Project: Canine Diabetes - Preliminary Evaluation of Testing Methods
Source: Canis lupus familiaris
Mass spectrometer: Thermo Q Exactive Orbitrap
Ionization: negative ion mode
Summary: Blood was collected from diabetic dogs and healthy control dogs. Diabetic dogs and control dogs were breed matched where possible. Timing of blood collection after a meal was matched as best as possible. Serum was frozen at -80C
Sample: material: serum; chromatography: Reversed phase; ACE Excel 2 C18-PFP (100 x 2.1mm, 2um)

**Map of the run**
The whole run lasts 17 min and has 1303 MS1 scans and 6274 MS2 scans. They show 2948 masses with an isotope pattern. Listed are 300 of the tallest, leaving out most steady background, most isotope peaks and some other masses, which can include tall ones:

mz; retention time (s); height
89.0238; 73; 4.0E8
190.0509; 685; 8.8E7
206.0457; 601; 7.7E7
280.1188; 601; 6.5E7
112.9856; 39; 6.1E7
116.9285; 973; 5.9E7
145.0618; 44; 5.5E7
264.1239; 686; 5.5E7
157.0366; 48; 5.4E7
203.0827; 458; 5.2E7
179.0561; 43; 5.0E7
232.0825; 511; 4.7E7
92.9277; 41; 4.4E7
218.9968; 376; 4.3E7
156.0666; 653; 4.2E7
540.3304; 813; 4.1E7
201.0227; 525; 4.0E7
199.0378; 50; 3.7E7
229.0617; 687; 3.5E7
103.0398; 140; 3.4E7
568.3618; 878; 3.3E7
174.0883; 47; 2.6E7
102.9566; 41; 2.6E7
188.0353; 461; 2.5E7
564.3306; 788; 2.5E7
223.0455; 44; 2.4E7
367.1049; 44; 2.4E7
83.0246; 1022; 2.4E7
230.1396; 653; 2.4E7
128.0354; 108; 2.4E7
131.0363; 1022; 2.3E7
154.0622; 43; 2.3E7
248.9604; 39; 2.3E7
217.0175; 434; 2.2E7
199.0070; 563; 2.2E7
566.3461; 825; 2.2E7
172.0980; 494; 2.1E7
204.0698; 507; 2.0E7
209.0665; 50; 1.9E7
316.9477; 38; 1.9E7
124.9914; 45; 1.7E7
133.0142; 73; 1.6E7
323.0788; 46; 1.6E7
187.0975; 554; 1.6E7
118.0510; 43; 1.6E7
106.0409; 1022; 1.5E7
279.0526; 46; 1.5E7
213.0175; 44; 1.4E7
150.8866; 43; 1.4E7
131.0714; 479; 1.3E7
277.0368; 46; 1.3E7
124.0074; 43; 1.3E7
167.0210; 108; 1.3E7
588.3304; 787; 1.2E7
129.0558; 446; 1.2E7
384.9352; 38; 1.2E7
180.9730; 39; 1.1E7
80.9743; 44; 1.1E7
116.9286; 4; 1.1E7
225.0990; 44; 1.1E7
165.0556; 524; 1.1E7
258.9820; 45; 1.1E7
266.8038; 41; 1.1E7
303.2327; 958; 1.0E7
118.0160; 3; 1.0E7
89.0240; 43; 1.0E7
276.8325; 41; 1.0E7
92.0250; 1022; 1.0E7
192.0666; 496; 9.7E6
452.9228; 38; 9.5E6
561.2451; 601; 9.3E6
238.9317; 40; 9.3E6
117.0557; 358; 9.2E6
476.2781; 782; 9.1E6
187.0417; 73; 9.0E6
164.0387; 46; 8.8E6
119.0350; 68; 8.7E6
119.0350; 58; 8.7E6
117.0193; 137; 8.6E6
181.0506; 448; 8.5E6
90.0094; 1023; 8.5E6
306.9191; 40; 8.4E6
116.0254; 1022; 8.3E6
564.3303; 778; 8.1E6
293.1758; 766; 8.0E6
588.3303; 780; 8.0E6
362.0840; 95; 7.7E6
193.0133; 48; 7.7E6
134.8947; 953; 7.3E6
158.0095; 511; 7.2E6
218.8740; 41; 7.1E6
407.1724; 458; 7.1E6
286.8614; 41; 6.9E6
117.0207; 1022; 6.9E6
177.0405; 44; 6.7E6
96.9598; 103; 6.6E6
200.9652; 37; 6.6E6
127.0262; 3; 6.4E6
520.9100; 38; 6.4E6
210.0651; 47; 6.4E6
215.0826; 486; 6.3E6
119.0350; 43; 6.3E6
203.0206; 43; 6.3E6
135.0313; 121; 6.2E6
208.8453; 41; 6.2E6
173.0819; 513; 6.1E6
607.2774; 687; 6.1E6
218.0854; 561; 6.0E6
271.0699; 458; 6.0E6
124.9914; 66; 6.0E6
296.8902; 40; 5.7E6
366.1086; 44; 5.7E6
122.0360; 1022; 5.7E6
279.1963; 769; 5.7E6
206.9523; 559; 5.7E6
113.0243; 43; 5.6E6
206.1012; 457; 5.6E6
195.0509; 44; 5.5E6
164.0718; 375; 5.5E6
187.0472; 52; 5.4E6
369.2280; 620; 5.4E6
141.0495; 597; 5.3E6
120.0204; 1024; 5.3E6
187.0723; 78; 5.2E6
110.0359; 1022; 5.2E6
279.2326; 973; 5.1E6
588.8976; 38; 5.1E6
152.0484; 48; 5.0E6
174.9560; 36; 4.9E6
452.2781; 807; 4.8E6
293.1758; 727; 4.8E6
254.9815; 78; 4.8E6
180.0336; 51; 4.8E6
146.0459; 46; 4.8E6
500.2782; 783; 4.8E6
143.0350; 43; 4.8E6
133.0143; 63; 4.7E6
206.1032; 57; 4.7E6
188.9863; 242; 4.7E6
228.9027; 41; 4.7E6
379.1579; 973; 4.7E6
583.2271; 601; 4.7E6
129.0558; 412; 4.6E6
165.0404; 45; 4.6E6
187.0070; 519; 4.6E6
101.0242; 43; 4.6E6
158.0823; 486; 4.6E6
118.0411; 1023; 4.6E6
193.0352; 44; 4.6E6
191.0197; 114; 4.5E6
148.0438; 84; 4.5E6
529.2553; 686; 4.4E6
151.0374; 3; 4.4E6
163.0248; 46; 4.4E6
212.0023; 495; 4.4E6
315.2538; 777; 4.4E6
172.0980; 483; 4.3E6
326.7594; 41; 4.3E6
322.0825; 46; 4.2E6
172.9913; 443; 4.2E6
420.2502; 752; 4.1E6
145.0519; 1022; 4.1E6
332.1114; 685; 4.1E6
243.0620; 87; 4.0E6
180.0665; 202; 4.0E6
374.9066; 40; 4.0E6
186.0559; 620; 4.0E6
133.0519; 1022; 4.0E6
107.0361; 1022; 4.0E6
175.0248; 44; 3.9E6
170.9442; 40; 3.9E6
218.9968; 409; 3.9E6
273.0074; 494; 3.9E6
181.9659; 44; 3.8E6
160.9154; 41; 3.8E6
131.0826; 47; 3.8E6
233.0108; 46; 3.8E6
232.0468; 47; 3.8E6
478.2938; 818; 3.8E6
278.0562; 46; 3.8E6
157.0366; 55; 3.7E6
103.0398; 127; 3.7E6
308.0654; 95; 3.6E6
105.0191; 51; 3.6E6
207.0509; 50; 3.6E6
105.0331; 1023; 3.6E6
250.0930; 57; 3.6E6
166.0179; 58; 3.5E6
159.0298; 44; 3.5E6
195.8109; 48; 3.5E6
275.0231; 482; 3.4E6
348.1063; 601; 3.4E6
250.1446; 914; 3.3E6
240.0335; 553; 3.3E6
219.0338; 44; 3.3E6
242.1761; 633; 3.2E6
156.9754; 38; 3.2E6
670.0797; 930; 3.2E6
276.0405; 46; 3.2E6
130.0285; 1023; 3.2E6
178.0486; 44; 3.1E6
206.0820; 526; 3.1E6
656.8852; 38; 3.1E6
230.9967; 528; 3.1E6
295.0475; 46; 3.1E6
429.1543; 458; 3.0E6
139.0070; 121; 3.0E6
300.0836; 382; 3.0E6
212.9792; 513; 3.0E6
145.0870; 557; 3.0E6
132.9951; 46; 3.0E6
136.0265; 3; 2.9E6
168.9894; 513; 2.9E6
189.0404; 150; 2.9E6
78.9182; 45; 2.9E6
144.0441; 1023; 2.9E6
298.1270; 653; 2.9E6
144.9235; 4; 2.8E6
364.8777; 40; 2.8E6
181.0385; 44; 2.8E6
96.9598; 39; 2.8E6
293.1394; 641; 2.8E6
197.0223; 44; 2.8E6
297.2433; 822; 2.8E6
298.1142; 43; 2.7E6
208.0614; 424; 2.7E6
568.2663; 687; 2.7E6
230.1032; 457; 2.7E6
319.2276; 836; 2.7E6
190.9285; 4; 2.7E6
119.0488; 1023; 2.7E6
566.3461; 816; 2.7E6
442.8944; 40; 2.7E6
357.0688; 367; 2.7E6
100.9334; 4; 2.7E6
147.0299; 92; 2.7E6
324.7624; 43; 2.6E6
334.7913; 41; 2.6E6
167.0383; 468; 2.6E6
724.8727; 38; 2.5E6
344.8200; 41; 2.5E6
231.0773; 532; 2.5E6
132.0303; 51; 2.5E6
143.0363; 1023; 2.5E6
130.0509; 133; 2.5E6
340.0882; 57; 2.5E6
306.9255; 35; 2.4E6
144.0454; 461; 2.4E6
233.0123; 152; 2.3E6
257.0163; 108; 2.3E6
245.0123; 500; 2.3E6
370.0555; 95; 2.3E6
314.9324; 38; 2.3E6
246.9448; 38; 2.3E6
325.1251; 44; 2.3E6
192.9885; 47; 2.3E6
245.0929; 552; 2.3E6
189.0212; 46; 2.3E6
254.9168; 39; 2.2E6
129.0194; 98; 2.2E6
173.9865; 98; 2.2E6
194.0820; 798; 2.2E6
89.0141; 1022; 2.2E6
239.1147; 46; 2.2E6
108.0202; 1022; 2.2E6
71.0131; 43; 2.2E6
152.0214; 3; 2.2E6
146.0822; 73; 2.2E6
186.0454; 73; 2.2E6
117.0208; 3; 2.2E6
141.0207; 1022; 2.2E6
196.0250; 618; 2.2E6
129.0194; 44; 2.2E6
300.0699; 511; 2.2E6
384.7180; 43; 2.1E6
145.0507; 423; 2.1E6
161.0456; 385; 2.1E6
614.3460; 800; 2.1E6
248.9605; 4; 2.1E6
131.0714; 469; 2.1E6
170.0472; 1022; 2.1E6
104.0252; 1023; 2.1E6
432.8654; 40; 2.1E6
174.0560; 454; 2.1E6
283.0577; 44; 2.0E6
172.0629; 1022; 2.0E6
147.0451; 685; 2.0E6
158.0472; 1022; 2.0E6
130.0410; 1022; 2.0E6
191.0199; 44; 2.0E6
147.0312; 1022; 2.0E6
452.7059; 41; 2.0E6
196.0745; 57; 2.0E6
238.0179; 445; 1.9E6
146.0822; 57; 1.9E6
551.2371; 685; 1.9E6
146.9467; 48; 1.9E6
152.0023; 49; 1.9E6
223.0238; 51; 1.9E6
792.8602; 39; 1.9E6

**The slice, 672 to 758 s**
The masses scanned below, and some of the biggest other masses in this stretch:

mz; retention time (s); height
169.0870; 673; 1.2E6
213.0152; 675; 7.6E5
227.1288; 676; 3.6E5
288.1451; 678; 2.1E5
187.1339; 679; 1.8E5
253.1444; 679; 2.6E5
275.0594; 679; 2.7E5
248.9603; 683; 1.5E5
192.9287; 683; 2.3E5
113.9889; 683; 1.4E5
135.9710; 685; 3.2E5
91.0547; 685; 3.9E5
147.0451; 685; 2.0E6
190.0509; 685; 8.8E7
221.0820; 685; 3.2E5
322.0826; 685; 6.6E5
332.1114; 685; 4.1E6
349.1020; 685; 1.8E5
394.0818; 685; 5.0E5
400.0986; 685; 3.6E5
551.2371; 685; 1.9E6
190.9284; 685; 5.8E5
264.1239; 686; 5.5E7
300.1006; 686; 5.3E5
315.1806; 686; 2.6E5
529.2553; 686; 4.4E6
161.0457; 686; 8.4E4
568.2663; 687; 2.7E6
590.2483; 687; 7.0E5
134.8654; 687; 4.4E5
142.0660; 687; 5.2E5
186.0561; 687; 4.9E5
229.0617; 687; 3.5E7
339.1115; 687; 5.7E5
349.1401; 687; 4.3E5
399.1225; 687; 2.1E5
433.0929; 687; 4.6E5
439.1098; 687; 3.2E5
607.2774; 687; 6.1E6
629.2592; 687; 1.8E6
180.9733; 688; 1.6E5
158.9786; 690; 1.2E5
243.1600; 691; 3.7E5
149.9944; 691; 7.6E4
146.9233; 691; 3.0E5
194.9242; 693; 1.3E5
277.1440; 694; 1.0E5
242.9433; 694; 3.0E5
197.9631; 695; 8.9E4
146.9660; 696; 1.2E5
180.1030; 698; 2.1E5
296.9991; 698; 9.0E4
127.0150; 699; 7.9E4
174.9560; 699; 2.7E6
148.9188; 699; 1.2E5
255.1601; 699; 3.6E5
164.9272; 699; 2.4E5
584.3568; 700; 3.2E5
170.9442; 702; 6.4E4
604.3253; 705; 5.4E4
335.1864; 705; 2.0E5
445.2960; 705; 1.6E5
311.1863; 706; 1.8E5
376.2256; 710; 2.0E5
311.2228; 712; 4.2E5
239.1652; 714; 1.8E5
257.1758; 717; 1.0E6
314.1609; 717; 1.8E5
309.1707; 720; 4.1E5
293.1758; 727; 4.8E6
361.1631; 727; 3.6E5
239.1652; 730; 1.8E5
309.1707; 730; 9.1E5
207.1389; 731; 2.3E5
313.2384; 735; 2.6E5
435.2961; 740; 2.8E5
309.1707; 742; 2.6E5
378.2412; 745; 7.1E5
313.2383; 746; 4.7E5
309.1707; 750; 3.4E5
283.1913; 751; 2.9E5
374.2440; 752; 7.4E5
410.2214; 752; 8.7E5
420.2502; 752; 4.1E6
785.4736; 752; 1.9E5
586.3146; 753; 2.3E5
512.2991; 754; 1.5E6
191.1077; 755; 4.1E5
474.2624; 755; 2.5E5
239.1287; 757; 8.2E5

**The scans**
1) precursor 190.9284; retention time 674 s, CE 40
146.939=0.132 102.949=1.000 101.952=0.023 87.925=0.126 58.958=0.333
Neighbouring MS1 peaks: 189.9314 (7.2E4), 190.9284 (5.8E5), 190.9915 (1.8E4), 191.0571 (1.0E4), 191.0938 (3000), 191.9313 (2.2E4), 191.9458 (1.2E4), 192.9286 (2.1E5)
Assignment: Likely inorganic or metal-containing ion.

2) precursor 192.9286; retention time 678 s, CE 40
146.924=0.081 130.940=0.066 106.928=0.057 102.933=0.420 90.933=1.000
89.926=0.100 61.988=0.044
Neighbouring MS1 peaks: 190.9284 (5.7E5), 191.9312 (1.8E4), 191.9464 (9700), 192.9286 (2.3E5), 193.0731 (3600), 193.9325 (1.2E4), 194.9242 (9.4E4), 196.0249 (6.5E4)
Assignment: Likely inorganic or metal-containing ion.

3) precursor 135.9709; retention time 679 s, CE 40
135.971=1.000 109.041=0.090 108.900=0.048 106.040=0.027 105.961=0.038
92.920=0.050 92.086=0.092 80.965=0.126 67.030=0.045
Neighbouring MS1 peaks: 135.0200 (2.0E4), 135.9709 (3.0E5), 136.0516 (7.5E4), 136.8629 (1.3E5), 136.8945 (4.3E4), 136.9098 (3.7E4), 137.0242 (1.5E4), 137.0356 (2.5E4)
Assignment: C2H2NO4S-; most likely C2H3NO4S as [M-H]-. No structure assigned.

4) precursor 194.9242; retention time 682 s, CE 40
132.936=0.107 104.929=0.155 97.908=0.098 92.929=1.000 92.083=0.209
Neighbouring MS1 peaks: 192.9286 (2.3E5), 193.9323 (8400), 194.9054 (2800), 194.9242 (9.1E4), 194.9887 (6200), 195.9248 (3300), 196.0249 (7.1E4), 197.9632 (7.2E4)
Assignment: Likely inorganic or metal-containing ion.

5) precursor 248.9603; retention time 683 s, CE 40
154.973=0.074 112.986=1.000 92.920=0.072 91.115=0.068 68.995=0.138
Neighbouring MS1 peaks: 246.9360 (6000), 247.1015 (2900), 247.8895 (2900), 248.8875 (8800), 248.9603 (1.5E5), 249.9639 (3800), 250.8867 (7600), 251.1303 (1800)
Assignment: Likely inorganic or metal-containing ion.

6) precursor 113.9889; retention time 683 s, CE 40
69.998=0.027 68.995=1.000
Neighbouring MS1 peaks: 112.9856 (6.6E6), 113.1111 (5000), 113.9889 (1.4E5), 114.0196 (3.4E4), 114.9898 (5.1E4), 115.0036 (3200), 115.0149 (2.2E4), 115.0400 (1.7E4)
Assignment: Likely Trifluoroacetic acid, O=C(O)C(F)(F)F (C2HF3O2, [M-H]-). Class: Carboxylic acids and derivatives. What was isolated is the M+1 isotope of that ion.

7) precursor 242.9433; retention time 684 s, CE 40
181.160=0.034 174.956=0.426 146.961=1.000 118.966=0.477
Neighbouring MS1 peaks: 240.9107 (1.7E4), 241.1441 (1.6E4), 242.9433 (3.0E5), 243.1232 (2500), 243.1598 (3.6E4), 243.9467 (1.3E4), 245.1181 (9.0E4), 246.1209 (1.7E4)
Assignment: Likely inorganic or metal-containing ion. This scan alone may not settle the call.

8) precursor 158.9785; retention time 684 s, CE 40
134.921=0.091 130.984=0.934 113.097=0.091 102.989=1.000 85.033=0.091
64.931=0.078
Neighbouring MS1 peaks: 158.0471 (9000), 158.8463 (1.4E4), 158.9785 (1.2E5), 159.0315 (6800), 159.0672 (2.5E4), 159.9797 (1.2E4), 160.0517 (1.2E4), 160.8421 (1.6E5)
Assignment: Reads as magnesium adduct ion (MgC3H3O6-).

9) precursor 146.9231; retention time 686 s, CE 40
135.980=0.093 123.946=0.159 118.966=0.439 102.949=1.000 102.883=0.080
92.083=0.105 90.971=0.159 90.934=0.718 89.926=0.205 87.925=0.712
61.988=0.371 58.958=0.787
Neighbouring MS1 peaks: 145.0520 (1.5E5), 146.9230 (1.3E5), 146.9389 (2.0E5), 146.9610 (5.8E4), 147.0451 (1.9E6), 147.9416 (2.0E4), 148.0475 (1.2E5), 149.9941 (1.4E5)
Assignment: Likely inorganic or metal-containing ion. The spectrum may be mixed.

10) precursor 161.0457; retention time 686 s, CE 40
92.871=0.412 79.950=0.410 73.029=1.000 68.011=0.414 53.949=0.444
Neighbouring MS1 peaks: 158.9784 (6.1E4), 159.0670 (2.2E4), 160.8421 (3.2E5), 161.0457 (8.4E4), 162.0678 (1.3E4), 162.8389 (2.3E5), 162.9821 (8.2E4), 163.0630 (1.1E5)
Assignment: Ion formula probably C6H9O5-. The spectrum may be mixed.

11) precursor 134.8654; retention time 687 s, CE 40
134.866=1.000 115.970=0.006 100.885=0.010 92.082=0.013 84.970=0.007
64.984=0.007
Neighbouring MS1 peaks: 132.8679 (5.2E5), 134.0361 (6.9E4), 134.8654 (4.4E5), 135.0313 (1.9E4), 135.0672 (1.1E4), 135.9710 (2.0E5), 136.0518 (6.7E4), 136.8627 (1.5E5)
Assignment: Likely inorganic or metal-containing ion.

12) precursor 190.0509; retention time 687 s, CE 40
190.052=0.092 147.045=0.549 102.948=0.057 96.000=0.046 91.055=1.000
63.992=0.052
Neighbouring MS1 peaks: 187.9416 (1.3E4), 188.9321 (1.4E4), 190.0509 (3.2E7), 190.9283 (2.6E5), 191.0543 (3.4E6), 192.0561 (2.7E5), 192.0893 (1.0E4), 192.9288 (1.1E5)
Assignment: The ion is C10H8NO3-.
Peak formulas, by exact mass: 190.052: C10H8NO3- (precursor); 147.045: C9H7O2- loss of HNCO; 91.055: C7H7- loss of C3HNO3

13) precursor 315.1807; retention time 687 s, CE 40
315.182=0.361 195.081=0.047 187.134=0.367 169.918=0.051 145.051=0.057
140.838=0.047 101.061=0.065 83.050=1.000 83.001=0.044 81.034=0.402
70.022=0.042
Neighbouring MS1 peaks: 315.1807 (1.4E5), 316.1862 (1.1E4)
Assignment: C16H27O6-; most likely C16H28O6 as [M-H]-. No structure assigned. Class: Fatty Acyls.
Possible structures for C16H28O6 [M-H]- (probability): O=C(O)CCCCCCCCCOC(=O)CCCCC(=O)O (in silico) (0.16); not listed (0.84)
Peak formulas, by exact mass: 315.182: C16H27O6- (precursor); 187.134: C10H19O3-; 145.051: C6H9O4-; 101.061: C5H9O2-; 83.050: C5H7O-; 81.034: C5H5O-

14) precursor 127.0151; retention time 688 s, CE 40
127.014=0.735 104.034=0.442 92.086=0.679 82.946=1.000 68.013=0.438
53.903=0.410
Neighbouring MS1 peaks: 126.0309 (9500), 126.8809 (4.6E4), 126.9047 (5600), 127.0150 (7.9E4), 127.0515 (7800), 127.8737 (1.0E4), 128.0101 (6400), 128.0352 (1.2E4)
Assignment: Ion formula probably C4H3N2O3-. This scan alone may not settle the call.

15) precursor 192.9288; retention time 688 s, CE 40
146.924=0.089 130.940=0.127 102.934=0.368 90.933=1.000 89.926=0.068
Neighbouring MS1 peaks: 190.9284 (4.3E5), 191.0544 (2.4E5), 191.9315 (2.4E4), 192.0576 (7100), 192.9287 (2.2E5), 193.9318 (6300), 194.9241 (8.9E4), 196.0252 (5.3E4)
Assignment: Likely inorganic or metal-containing ion.

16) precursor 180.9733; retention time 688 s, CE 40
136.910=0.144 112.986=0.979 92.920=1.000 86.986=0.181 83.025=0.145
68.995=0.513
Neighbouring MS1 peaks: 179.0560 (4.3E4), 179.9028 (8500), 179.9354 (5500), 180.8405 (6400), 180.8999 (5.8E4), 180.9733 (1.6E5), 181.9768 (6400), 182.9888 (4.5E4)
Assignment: Likely inorganic or metal-containing ion.

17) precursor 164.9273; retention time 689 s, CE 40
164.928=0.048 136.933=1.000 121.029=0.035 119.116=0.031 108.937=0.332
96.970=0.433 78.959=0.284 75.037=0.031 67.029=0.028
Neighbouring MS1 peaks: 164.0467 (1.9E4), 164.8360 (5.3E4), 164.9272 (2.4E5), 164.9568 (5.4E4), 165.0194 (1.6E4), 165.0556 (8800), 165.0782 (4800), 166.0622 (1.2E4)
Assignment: Likely inorganic or metal-containing ion.

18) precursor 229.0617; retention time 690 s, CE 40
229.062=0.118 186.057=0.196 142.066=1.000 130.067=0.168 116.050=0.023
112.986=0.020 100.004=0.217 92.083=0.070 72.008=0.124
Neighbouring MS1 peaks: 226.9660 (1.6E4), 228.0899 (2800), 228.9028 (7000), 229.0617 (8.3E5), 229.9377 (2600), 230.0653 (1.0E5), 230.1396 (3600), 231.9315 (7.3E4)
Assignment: C12H9N2O3-; most likely C12H10N2O3 as [M-H]-. No structure assigned. Class: Indoles and derivatives.
Possible structures for C12H10N2O3 [M-H]- (probability): 3-(1H-indol-3-yl)-2-isocyanatopropanoic acid, O=C=NC(Cc1c[nH]c2ccccc12)C(=O)O (0.48); O=c1[nH]c(Cc2c[nH]c3ccccc23)c(O)o1 (in silico) (0.03); 5-hydroxy-4-(1H-indol-2-ylmethyl)-3H-1,3-oxazol-2-one, O=c1[nH]c(Cc2cc3ccccc3[nH]2)c(O)o1 (0.03); not listed (0.46)
Peak formulas, by exact mass: 229.062: C12H9N2O3- (precursor); 186.057: C11H8NO2- loss of HNCO; 142.066: C10H8N- loss of C2HNO3; 130.067: C9H8N- loss of C3HNO3; 100.004: C3H2NO3-; 72.008: C2H2NO2-

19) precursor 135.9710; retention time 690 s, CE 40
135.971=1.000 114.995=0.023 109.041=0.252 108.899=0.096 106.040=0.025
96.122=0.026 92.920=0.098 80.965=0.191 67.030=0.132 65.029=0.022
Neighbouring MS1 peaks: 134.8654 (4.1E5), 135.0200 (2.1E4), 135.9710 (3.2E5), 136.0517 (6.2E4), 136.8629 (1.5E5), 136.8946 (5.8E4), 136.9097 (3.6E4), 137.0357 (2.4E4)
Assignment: C2H2NO4S-; most likely C2H3NO4S as [M-H]-. No structure assigned.

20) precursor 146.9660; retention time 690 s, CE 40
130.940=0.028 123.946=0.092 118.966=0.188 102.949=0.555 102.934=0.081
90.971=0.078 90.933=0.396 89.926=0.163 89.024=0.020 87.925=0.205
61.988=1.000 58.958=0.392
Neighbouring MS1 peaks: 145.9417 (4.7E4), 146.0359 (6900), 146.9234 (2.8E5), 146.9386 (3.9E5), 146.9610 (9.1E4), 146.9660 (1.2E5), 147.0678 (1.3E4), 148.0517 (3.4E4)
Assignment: Likely inorganic or metal-containing ion. The spectrum may be mixed.

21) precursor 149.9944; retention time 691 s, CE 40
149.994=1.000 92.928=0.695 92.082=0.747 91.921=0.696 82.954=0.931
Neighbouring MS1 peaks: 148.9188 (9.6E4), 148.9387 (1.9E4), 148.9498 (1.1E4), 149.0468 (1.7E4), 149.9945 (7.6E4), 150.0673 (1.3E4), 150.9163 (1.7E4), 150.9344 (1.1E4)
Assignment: Likely inorganic or metal-containing ion.

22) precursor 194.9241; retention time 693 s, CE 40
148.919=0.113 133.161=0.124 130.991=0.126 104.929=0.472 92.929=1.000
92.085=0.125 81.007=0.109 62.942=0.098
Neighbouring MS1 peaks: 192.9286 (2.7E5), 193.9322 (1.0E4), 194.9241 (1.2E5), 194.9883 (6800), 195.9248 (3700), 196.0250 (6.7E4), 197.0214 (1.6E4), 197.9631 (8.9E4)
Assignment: Likely inorganic or metal-containing ion.

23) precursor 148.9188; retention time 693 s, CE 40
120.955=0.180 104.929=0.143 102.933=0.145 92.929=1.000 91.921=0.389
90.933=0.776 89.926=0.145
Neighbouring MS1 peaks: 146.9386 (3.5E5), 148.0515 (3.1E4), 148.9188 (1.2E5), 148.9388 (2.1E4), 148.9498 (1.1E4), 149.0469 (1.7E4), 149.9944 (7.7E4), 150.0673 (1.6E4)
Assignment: Likely inorganic or metal-containing ion.

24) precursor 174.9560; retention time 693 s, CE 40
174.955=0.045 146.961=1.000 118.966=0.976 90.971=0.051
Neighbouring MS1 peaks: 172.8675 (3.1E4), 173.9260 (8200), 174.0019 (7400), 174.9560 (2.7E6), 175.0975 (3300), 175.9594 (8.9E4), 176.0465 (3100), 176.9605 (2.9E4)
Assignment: Reads as calcium adduct ion (CaC3H3O6-).

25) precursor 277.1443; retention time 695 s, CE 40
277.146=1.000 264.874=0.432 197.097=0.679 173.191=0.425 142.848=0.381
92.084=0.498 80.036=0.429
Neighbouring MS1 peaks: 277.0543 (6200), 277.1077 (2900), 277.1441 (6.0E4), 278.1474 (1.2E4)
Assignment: Ion formula probably C16H21O4-. Some main peaks are unassigned, so the spectrum may be mixed.

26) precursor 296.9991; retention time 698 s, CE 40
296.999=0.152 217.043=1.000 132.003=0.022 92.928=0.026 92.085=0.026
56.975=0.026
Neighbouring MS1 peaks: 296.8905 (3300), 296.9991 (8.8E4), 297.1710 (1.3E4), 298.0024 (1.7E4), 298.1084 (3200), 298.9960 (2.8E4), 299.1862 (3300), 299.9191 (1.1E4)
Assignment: Precursor loses SO3 to 217.043. Formula candidates: C13H10ClO4S-, score 0.50. If right, neutral C13H11ClO4S, [M-H]-. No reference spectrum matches.

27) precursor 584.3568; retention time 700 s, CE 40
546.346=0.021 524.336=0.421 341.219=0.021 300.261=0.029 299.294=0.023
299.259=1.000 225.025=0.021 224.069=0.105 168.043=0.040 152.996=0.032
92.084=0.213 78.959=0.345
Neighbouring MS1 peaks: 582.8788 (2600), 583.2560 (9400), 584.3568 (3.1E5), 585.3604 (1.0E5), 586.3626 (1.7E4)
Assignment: The ion is C27H55NO10P-. Class: Glycerophospholipids.
Peak formulas, by exact mass: 524.336: C25H51NO8P- loss of C2H4O2; 299.259: C18H35O3-; 224.069: C7H15NO5P-; 78.959: O3P-

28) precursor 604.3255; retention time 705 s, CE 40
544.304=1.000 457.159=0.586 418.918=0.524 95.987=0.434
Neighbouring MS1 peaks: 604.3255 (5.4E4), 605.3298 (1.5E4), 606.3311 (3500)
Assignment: The ion is C29H51NO10P-. This scan alone may not settle the call.

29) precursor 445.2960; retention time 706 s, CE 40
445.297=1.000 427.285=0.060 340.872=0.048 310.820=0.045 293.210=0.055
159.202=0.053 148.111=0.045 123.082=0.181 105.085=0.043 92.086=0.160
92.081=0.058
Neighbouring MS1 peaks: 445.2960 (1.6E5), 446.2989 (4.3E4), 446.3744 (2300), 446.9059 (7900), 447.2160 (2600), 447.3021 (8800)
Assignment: Ion formula probably C27H41O5-.

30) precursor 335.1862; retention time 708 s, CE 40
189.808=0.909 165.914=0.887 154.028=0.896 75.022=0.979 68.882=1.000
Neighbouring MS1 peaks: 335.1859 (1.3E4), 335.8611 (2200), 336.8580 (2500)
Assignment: Ion formula probably C19H27O5-. Some main peaks are unassigned, so the spectrum may be mixed.

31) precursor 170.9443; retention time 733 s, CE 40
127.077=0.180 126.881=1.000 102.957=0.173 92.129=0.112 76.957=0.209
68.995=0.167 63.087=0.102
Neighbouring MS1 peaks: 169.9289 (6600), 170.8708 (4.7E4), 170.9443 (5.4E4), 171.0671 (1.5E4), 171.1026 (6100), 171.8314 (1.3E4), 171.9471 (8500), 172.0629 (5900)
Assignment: Likely inorganic or metal-containing ion. The spectrum may be mixed.

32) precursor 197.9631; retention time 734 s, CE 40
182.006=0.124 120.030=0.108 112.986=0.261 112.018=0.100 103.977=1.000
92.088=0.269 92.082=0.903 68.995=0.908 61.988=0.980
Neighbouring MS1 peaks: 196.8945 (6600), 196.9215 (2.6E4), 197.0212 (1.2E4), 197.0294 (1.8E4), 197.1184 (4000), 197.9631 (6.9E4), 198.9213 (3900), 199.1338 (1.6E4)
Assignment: Reads as salt cluster ion (C2NO5F3Na-).

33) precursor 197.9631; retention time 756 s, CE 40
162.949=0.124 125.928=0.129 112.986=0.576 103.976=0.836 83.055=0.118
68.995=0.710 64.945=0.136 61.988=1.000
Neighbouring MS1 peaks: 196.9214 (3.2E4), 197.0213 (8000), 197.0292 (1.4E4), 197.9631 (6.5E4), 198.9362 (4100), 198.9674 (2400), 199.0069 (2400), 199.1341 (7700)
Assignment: Reads as salt cluster ion (C2NO5F3Na-).

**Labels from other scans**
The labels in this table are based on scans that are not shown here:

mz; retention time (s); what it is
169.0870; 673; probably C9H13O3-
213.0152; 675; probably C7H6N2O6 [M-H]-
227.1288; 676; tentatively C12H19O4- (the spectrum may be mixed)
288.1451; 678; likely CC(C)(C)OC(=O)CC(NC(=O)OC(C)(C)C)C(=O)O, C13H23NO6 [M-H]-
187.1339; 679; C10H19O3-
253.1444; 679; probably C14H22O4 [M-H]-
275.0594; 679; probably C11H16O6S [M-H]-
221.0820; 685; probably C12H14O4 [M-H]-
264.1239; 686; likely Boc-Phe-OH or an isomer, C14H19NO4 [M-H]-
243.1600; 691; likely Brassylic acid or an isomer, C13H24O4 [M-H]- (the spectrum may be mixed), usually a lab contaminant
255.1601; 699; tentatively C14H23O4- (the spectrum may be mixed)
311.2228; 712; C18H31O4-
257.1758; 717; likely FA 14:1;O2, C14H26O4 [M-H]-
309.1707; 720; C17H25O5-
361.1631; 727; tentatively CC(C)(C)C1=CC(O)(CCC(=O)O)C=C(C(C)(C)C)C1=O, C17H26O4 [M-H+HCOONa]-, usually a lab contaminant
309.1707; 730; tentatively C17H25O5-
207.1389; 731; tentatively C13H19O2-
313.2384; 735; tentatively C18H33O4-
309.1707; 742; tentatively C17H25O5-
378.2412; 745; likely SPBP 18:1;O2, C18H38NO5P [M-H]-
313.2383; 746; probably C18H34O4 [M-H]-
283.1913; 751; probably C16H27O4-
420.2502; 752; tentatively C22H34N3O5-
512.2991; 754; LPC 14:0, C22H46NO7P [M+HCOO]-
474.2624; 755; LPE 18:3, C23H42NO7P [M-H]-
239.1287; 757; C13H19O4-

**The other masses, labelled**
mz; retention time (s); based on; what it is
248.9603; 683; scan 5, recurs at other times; probably an inorganic or metal-containing ion (perhaps background, or a peak's tail)
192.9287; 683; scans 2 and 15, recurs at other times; probably an inorganic or metal-containing ion (perhaps background, or a peak's tail)
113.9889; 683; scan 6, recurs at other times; perhaps an isotope peak of C2F3O2- (perhaps background, or a peak's tail)
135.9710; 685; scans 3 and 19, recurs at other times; probably C2H3NO4S [M-H]- (perhaps background, or a peak's tail)
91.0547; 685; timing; probably an in-source fragment of the molecule that gives 190.0509 (C10H8NO3-)
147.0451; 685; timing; probably an in-source fragment of the molecule that gives 190.0509 (C10H8NO3-)
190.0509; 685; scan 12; C10H8NO3-
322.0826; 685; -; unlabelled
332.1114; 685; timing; probably [M-H+HCOONa]- of the molecule that gives 264.1239 (likely Boc-Phe-OH or an isomer)
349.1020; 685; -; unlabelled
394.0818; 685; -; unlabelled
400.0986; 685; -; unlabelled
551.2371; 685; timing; probably [2M+Na-2H]- of the molecule that gives 264.1239 (likely Boc-Phe-OH or an isomer)
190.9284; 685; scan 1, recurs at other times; probably an inorganic or metal-containing ion (perhaps background, or a peak's tail)
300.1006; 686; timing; probably [M+Cl]- of the molecule that gives 264.1239 (likely Boc-Phe-OH or an isomer)
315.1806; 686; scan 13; probably C16H28O6 [M-H]-
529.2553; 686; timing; probably [2M-H]- of the molecule that gives 264.1239 (likely Boc-Phe-OH or an isomer)
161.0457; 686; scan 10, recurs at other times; tentatively C6H9O5- (the spectrum may be mixed) (perhaps background, or a peak's tail)
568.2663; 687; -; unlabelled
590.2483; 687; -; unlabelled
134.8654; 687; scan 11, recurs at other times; probably an inorganic or metal-containing ion (perhaps background, or a peak's tail)
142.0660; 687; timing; probably an in-source fragment of the molecule that gives 229.0617 (C12H10N2O3)
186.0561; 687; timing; probably an in-source fragment of the molecule that gives 229.0617 (C12H10N2O3)
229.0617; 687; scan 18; probably C12H10N2O3 [M-H]-
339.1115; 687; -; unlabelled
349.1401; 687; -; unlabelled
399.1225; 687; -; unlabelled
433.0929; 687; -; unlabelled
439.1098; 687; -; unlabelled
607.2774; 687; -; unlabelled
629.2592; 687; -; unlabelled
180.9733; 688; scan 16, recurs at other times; probably an inorganic or metal-containing ion (perhaps background, or a peak's tail)
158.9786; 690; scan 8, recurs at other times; probably a magnesium adduct ion (perhaps background, or a peak's tail)
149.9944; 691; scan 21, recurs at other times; probably an inorganic or metal-containing ion (perhaps background, or a peak's tail)
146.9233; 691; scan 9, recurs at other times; probably an inorganic or metal-containing ion (perhaps background, or a peak's tail)
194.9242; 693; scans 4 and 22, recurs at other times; probably an inorganic or metal-containing ion (perhaps background, or a peak's tail)
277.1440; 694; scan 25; tentatively C16H21O4- (the spectrum may be mixed)
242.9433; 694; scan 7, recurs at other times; probably an inorganic or metal-containing ion (perhaps background, or a peak's tail)
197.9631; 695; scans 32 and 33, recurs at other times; probably a salt cluster ion (perhaps background, or a peak's tail)
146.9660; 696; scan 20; probably an inorganic or metal-containing ion
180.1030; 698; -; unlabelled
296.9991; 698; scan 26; unlabelled
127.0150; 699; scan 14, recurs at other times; tentatively C4H3N2O3- (perhaps background, or a peak's tail)
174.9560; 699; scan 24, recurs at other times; probably a calcium adduct ion (perhaps background, or a peak's tail)
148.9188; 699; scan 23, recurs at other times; probably an inorganic or metal-containing ion (perhaps background, or a peak's tail)
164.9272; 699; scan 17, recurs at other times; probably an inorganic or metal-containing ion (perhaps background, or a peak's tail)
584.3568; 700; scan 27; C27H55NO10P-
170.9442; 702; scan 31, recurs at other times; probably an inorganic or metal-containing ion (perhaps background, or a peak's tail)
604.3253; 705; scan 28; probably C29H51NO10P-
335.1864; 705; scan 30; tentatively C19H27O5- (the spectrum may be mixed)
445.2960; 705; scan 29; tentatively C27H41O5-
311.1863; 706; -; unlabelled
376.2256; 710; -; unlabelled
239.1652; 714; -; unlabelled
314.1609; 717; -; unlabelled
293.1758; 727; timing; probably [M-H]- of the molecule that gives 361.1631 (tentatively CC(C)(C)C1=CC(O)(CCC(=O)O)C=C(C(C)(C)C)C1=O), usually a lab contaminant
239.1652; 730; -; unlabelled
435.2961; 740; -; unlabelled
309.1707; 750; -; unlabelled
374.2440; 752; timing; probably [M-H]- of the molecule that gives 420.2502 (tentatively C21H33N3O3)
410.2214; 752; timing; probably [M+Cl]- of the molecule that gives 420.2502 (tentatively C21H33N3O3)
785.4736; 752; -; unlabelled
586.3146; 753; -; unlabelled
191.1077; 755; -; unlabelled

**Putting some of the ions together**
- At 686 s, 5 masses probably come from one molecule, likely Boc-Phe-OH or an isomer (C14H19NO4): 264.1239 [M-H]-, 300.1006 [M+Cl]-, 332.1114 [M-H+HCOONa]-, 529.2553 [2M-H]- and 551.2371 [2M+Na-2H]-.
- At 687 s, 3 masses probably come from one molecule, C12H10N2O3: 229.0617 [M-H]-, 142.0660 fragment and 186.0561 fragment.
- At 727 s, 2 masses probably come from one molecule, tentatively CC(C)(C)C1=CC(O)(CCC(=O)O)C=C(C(C)(C)C)C1=O (C17H26O4), usually a lab contaminant: 361.1631 [M-H+HCOONa]- and 293.1758 [M-H]-.
- At 752 s, 3 masses probably come from one molecule, C21H33N3O3: 420.2502 [M+HCOO]-, 374.2440 [M-H]- and 410.2214 [M+Cl]-.